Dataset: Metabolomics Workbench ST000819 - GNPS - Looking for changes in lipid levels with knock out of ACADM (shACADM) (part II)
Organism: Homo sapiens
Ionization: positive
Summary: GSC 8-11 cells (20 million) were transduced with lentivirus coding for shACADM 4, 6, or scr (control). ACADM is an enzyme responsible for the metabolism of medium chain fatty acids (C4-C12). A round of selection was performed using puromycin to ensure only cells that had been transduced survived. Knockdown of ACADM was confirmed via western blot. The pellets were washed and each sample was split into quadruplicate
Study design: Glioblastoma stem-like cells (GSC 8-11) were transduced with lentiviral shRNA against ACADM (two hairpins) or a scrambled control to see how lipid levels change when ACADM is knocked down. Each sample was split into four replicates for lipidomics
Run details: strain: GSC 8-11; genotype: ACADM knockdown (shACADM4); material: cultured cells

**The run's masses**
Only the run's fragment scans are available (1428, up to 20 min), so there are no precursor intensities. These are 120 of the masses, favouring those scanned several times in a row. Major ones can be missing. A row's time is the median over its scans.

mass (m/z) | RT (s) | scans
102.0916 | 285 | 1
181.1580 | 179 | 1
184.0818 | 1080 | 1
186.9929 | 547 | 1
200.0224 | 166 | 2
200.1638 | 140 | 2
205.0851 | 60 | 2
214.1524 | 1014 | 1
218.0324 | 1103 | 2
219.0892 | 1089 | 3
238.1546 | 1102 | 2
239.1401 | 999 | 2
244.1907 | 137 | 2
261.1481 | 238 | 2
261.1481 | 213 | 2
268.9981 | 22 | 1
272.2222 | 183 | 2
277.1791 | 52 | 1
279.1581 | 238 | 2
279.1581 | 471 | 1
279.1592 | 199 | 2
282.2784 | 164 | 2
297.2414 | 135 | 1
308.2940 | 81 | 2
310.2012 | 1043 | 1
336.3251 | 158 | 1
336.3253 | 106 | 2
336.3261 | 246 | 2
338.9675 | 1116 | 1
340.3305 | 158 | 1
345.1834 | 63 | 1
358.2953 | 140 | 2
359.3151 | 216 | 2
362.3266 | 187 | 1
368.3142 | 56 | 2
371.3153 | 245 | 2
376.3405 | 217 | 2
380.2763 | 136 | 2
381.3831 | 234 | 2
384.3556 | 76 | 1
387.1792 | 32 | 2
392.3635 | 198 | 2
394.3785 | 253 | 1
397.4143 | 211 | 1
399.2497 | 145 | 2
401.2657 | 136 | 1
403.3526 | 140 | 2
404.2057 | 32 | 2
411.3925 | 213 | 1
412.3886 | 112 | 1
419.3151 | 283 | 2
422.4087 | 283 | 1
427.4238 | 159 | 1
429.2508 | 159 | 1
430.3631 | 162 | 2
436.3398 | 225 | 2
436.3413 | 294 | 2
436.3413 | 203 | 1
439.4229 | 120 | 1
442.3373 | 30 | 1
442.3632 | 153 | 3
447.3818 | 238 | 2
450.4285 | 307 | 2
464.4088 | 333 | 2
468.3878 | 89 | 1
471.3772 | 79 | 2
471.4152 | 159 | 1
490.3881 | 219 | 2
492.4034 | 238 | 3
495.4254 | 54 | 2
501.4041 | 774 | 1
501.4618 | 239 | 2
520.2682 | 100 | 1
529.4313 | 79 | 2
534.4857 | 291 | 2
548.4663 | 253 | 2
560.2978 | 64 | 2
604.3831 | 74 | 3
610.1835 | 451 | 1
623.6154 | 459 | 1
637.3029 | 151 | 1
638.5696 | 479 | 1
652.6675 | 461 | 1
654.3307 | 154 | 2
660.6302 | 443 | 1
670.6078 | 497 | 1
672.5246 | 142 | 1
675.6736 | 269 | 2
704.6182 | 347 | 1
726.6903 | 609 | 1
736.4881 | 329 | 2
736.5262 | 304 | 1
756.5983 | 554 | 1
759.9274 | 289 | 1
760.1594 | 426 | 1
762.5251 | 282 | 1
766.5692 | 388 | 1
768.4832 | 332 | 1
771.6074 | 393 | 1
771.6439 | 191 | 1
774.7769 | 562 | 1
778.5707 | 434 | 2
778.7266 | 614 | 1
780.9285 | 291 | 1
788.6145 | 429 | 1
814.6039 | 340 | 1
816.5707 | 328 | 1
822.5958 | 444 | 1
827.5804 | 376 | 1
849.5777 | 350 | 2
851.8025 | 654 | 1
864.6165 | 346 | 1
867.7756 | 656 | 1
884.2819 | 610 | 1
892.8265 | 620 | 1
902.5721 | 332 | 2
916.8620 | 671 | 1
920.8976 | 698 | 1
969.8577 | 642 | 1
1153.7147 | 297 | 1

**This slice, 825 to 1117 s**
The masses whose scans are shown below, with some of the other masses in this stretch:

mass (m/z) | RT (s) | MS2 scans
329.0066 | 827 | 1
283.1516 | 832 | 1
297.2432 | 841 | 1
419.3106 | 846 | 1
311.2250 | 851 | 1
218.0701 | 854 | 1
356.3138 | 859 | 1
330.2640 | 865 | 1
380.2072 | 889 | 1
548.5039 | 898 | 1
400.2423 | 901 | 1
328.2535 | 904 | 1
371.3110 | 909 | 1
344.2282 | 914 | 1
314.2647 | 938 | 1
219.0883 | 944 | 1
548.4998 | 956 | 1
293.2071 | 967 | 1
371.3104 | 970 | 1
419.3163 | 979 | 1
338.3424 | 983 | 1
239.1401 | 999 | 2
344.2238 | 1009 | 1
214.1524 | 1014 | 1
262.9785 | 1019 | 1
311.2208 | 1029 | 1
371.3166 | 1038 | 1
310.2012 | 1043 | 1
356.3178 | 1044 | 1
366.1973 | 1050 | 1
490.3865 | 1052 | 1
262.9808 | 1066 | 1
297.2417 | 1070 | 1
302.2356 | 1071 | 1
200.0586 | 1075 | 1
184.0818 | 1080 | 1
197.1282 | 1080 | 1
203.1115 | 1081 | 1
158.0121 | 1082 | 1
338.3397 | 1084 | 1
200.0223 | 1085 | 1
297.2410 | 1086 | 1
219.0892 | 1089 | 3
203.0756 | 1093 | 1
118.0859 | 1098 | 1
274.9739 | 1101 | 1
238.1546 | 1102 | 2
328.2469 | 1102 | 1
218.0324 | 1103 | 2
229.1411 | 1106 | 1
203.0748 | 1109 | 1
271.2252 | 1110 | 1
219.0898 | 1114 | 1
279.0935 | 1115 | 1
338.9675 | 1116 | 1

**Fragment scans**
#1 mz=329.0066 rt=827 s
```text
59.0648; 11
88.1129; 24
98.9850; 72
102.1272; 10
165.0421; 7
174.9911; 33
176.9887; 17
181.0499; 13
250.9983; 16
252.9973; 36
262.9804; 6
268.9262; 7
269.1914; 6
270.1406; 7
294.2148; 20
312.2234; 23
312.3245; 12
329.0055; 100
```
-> Fragments with one fitting formula: 102.1272 C6H16N+, 88.1129 C5H14N+.

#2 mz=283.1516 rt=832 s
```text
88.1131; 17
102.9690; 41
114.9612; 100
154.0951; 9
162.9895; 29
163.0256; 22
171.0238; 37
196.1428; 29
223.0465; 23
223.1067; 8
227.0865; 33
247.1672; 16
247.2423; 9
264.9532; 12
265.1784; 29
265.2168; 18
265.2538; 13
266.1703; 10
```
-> Unknown.

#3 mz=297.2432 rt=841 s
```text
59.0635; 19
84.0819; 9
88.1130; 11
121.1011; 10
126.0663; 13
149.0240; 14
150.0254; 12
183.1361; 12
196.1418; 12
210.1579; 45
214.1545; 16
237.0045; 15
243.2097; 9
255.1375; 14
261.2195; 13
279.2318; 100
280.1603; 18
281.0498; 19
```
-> Fragments with one fitting formula: 121.1011 C9H13+, 88.1130 C5H14N+.

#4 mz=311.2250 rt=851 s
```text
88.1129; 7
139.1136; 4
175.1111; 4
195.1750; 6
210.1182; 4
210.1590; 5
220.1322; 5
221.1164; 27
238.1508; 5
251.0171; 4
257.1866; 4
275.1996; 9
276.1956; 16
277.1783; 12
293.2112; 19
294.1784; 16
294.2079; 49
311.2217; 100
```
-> Fragments with one fitting formula: 88.1129 C5H14N+.

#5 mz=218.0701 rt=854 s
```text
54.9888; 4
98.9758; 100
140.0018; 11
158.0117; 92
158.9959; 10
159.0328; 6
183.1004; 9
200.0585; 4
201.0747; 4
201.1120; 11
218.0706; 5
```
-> Likely calcium adduct ion: CaC7H16NO4+. (p = 0.62)

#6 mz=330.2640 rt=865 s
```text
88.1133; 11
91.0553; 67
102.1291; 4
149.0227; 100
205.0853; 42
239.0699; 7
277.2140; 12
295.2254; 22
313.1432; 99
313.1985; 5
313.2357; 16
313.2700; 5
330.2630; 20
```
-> The ion is C18H36NO4+.

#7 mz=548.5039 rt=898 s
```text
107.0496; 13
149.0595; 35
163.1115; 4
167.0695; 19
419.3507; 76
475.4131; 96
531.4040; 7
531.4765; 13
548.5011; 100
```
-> Likely Irganox 1076, CCCCCCCCCCCCCCCCCCOC(=O)CCc1cc(C(C)(C)C)c(O)c(C(C)(C)C)c1 or a close isomer (C35H62O3, [M+NH4]+). (p = 0.87).
Chance of each structure for C35H62O3 [M+NH4]+:
- Irganox 1076, CCCCCCCCCCCCCCCCCCOC(=O)CCc1cc(C(C)(C)C)c(O)c(C(C)(C)C)c1: 0.39
- octadecyl 3-(2,3-ditert-butyl-4-hydroxyphenyl)propanoate, CCCCCCCCCCCCCCCCCCOC(=O)CCc1ccc(O)c(C(C)(C)C)c1C(C)(C)C: 0.03
- other: 0.58
Peaks:
- 107.0496 C7H7O+
- 149.0595 C9H9O2+
- 163.1115 C11H15O+
- 167.0695 C9H11O3+
- 419.3507 C27H47O3+ loss of C8H19N
- 475.4131 C31H55O3+ loss of C4H11N
- 531.4765 C35H63O3+ loss of NH3
- 548.5011 C35H66NO3+ (precursor)

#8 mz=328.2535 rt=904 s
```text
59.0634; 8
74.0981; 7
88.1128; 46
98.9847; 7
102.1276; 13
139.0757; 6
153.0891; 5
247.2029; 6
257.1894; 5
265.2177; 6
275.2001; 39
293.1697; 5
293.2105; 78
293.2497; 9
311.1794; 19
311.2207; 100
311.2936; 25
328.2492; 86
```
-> Fragments with one fitting formula: 102.1276 C6H16N+, 88.1128 C5H14N+.

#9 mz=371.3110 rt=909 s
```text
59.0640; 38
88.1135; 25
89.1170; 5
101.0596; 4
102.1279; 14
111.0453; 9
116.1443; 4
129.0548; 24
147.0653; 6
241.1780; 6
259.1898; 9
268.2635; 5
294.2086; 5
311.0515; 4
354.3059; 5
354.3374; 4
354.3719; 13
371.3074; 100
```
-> Fragments with one fitting formula: 129.0548 C6H9O3+, 116.1443 C7H18N+, 102.1279 C6H16N+.

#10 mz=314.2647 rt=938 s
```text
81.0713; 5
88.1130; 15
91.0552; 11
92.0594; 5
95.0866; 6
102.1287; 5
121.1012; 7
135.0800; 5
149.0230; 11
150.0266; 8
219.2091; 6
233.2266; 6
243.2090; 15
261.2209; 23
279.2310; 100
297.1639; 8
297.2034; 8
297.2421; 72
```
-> Fragments with one fitting formula: 88.1130 C5H14N+.

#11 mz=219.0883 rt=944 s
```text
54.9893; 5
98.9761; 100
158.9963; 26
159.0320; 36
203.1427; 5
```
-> Reads as metal adduct ion. (p = 0.71)

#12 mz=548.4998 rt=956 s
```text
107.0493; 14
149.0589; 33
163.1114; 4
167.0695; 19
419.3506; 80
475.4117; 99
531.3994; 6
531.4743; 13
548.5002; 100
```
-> Likely Irganox 1076, CCCCCCCCCCCCCCCCCCOC(=O)CCc1cc(C(C)(C)C)c(O)c(C(C)(C)C)c1 or a close isomer (C35H62O3, [M+NH4]+). (p = 0.87).
Chance of each structure for C35H62O3 [M+NH4]+:
- Irganox 1076, CCCCCCCCCCCCCCCCCCOC(=O)CCc1cc(C(C)(C)C)c(O)c(C(C)(C)C)c1: 0.39
- octadecyl 3-(2,3-ditert-butyl-4-hydroxyphenyl)propanoate, CCCCCCCCCCCCCCCCCCOC(=O)CCc1ccc(O)c(C(C)(C)C)c1C(C)(C)C: 0.03
- other: 0.58
Peaks:
- 107.0493 C7H7O+
- 149.0589 C9H9O2+
- 163.1114 C11H15O+
- 167.0695 C9H11O3+
- 419.3506 C27H47O3+ loss of C8H19N
- 475.4117 C31H55O3+ loss of C4H11N
- 531.4743 C35H63O3+ loss of NH3
- 548.5002 C35H66NO3+ (precursor)

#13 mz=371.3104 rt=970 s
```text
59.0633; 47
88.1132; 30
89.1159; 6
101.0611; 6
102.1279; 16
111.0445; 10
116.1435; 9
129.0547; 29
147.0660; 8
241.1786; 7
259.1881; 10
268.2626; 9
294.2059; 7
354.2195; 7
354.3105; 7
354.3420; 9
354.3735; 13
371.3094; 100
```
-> Fragments with one fitting formula: 116.1435 C7H18N+, 111.0445 C6H7O2+, 102.1279 C6H16N+.

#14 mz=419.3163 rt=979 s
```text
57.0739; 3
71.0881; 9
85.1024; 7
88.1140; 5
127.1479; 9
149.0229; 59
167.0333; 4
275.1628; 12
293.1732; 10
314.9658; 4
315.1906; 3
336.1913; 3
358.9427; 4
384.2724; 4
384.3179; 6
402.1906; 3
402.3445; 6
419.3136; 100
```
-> Fragments with one fitting formula: 127.1479 C9H19+. Candidate ion formulas, none certain: C26H43O4+, score 0.11. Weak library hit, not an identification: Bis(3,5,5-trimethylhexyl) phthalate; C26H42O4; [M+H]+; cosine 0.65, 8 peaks.

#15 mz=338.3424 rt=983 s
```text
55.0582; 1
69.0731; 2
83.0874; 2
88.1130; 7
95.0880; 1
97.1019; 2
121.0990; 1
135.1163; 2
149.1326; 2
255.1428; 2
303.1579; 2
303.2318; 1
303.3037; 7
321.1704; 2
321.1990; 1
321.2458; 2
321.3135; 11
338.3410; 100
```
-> A weak lead: FA 22:1 amide, C22H43NO, [M+H]+. (p = 0.56).
Peaks:
- 88.1130 C5H14N+
- 97.1019 C7H13+
- 135.1163 C10H15+
- 149.1326 C11H17+
- 303.3037 C22H39+ loss of H2O + NH3
- 321.3135 C22H41O+ loss of NH3
- 338.3410 C22H44NO+ (precursor)

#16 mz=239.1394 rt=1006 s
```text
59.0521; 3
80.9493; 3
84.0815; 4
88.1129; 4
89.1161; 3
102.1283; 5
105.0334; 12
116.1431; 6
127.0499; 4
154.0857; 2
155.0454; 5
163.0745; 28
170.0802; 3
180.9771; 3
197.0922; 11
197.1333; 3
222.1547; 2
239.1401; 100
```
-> Mass differences fit C3H6 to 197.0922. Fragments with one fitting formula: 127.0499 C5H7N2O2+, 102.1283 C6H16N+, 88.1129 C5H14N+, 84.0815 C5H10N+. Candidate ion formulas, none certain: C12H19N2O3+, score 0.10.

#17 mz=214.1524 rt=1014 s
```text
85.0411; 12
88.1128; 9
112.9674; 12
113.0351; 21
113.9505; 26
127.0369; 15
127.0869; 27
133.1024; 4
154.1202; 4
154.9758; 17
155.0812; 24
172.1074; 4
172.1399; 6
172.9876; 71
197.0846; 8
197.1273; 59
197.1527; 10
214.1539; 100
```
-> Mass differences fit NH3 to 197.1273. Fragments with one fitting formula: 88.1128 C5H14N+.

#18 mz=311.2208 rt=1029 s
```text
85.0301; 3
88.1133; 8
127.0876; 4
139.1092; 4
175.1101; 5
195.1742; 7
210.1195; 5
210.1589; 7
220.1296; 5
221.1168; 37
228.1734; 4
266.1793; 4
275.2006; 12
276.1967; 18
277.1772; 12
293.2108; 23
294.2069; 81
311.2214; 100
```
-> Ion formula probably C18H31O4+.

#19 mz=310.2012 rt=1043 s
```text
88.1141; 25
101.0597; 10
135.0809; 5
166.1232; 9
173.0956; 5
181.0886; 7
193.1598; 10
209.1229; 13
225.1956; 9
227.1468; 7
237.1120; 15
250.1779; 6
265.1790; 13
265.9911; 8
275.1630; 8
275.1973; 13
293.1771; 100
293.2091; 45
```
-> Fragments with one fitting formula: 166.1232 C10H16NO+, 135.0809 C9H11O+.

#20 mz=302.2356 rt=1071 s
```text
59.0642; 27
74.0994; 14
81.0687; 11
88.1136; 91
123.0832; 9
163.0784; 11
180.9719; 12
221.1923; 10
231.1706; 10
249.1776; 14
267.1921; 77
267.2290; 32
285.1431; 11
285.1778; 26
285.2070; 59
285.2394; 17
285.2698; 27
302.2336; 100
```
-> Unknown.

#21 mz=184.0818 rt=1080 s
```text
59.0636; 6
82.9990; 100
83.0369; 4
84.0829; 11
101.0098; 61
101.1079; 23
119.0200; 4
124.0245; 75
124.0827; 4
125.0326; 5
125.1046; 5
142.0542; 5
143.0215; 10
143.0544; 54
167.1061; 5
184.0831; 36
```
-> Unknown.

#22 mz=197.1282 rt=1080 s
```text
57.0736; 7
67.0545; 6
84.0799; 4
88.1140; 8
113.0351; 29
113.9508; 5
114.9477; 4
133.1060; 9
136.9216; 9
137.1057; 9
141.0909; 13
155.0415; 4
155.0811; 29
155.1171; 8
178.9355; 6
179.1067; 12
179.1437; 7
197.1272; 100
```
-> Ion C10H17N2O2+, likely [M+H]+ of C10H16N2O2; structure open. (p = 0.80).
Peaks:
- 67.0545 C5H7+ loss of C5H10N2O2
- 84.0799 C5H10N+ loss of C5H7NO2
- 113.0351 C4H5N2O2+ loss of C6H12
- 141.0909 C8H13O2+ loss of C2H4N2
- 155.0811 C7H11N2O2+ loss of C3H6
- 155.1171 C8H15N2O+ loss of C2H2O
- 197.1272 C10H17N2O2+ (precursor)

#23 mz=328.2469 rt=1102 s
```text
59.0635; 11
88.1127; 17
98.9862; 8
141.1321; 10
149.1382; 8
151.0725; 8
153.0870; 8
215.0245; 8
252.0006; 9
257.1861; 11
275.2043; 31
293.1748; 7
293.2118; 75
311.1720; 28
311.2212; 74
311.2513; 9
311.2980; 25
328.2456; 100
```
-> Mass differences fit NH3 to 311.2212, H2O + NH3 to 293.2118. Fragments with one fitting formula: 88.1127 C5H14N+.

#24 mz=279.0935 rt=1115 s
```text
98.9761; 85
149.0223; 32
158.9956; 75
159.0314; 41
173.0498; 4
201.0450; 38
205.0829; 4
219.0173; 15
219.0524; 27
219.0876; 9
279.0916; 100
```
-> The ion is C18H16OP+. Some main peaks are unassigned, so the spectrum may be mixed.

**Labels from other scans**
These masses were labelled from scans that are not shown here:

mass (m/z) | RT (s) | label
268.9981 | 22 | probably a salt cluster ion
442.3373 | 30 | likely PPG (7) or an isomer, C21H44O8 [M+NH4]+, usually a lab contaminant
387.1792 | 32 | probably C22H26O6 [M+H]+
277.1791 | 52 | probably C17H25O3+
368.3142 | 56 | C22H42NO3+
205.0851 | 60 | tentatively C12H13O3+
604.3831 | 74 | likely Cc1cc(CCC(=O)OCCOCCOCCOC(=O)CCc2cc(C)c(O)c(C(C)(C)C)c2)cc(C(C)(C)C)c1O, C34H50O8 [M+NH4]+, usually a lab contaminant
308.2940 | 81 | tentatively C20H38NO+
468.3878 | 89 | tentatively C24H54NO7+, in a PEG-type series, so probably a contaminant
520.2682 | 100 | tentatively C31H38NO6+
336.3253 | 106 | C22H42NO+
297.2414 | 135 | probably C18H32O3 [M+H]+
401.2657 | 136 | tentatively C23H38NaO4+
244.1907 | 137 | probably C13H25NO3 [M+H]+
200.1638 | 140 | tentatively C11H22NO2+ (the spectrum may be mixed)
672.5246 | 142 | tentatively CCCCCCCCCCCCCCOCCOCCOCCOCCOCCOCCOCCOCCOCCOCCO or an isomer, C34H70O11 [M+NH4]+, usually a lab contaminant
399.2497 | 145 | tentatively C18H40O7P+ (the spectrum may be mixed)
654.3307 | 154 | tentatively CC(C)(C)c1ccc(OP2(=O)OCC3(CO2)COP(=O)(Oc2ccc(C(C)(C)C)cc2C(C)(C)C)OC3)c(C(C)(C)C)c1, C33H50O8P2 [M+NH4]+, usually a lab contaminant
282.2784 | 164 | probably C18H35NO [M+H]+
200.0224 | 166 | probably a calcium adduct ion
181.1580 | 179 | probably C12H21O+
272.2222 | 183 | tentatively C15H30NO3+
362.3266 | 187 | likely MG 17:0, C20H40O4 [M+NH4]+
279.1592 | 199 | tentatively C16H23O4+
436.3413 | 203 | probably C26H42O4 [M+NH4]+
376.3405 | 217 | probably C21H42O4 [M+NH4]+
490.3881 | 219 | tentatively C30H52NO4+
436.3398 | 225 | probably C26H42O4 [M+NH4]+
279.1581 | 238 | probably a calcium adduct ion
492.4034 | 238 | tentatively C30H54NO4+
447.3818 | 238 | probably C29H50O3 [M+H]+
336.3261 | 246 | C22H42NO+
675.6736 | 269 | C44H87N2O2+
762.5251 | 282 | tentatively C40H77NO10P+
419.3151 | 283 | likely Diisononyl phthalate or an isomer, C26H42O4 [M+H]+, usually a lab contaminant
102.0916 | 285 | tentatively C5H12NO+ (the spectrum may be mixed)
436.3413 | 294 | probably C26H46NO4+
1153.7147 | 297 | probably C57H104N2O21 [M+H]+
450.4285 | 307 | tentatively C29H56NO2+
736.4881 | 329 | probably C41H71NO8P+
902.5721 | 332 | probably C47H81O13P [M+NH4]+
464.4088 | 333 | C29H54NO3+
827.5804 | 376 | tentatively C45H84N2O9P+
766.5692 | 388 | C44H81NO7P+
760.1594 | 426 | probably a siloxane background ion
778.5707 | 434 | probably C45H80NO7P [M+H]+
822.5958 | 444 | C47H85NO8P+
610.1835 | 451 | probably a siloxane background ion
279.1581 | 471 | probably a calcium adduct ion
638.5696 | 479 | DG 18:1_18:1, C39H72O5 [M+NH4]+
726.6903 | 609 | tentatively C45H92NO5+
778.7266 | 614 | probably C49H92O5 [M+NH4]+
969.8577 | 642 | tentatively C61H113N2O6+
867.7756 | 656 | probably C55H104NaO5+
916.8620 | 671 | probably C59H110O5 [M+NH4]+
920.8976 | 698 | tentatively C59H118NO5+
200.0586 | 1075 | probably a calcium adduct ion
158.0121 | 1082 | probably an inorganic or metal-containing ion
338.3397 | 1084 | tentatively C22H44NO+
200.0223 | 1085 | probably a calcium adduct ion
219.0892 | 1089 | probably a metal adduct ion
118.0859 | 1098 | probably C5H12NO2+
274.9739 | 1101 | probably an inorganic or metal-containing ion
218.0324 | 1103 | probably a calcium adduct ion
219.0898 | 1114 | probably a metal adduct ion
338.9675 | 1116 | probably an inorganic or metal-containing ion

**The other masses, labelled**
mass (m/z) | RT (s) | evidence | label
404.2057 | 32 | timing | probably [M+NH4]+ of the molecule that gives 387.1792 (C22H26O6)
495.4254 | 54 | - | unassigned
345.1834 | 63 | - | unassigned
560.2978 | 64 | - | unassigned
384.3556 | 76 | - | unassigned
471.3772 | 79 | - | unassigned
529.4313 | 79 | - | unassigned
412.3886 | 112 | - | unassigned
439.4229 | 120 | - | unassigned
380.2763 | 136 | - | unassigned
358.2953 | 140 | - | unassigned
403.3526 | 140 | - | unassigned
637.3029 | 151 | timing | probably [M+H]+ of the molecule that gives 654.3307 (C33H50O8P2), usually a lab contaminant
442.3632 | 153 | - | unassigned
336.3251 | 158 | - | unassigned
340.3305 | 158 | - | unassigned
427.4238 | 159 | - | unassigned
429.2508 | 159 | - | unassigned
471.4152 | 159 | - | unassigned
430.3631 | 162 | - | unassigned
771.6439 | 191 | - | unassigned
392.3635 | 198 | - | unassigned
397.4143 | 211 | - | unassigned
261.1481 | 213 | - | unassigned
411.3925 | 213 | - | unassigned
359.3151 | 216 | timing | probably [M+H]+ of the molecule that gives 376.3405 (C21H42O4)
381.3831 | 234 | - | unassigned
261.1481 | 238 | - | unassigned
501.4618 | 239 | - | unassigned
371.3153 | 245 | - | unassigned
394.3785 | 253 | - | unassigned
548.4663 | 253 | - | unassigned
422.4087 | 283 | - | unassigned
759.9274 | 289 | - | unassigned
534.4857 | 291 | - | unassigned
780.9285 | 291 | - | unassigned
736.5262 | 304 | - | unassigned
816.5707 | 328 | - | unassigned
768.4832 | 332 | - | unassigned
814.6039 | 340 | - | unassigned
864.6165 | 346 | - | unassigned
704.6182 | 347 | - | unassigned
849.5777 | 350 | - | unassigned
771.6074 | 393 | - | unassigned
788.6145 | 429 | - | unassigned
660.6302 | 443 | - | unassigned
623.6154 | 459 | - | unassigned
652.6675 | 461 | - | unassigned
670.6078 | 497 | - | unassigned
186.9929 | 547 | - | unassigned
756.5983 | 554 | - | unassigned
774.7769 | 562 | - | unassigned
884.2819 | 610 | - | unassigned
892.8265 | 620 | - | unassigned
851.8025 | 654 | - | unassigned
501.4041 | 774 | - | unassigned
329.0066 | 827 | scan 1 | unassigned
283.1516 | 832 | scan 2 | unassigned
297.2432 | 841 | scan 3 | unassigned
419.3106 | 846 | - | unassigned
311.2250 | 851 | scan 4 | unassigned
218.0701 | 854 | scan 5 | probably a calcium adduct ion
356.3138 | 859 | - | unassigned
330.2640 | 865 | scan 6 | probably C18H36NO4+
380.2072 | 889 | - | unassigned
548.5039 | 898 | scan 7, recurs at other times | likely Irganox 1076 or an isomer, C35H62O3 [M+NH4]+, usually a lab contaminant (perhaps background, or a peak's tail)
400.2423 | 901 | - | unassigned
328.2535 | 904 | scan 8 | unassigned
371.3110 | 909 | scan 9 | unassigned
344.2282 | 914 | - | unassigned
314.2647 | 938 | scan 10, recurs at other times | unassigned (perhaps background, or a peak's tail)
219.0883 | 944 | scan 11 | probably a metal adduct ion
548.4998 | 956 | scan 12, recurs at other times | likely Irganox 1076 or an isomer, C35H62O3 [M+NH4]+, usually a lab contaminant (perhaps background, or a peak's tail)
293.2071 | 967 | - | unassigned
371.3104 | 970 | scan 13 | unassigned
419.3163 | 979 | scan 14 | unassigned
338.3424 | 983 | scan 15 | tentatively FA 22:1 amide, C22H43NO [M+H]+, usually a lab contaminant
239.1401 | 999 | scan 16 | unassigned
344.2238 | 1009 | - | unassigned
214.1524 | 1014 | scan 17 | unassigned
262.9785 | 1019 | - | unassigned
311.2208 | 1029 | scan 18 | tentatively C18H31O4+
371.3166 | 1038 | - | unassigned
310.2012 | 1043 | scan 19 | unassigned
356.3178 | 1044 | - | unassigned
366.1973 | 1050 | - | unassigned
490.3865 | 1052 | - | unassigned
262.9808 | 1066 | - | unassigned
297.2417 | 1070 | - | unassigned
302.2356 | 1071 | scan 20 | unassigned
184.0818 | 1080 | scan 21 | unassigned
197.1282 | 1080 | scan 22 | probably C10H16N2O2 [M+H]+
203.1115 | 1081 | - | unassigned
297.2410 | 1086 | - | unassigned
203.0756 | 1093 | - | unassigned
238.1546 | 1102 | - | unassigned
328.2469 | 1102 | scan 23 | unassigned
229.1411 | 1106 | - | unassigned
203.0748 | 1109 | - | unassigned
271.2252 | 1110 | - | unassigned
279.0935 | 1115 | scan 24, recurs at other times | probably C18H16OP+ (the spectrum may be mixed) (perhaps background, or a peak's tail)

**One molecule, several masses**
- At 32 s, 2 masses probably come from one molecule, C22H26O6: 387.1792 [M+H]+ and 404.2057 [M+NH4]+.
- At 154 s, 2 masses probably come from one molecule, tentatively CC(C)(C)c1ccc(OP2(=O)OCC3(CO2)COP(=O)(Oc2ccc(C(C)(C)C)cc2C(C)(C)C)OC3)c(C(C)(C)C)c1 (C33H50O8P2), usually a lab contaminant: 654.3307 [M+NH4]+ and 637.3029 [M+H]+.
- At 217 s, 2 masses probably come from one molecule, C21H42O4: 376.3405 [M+NH4]+ and 359.3151 [M+H]+.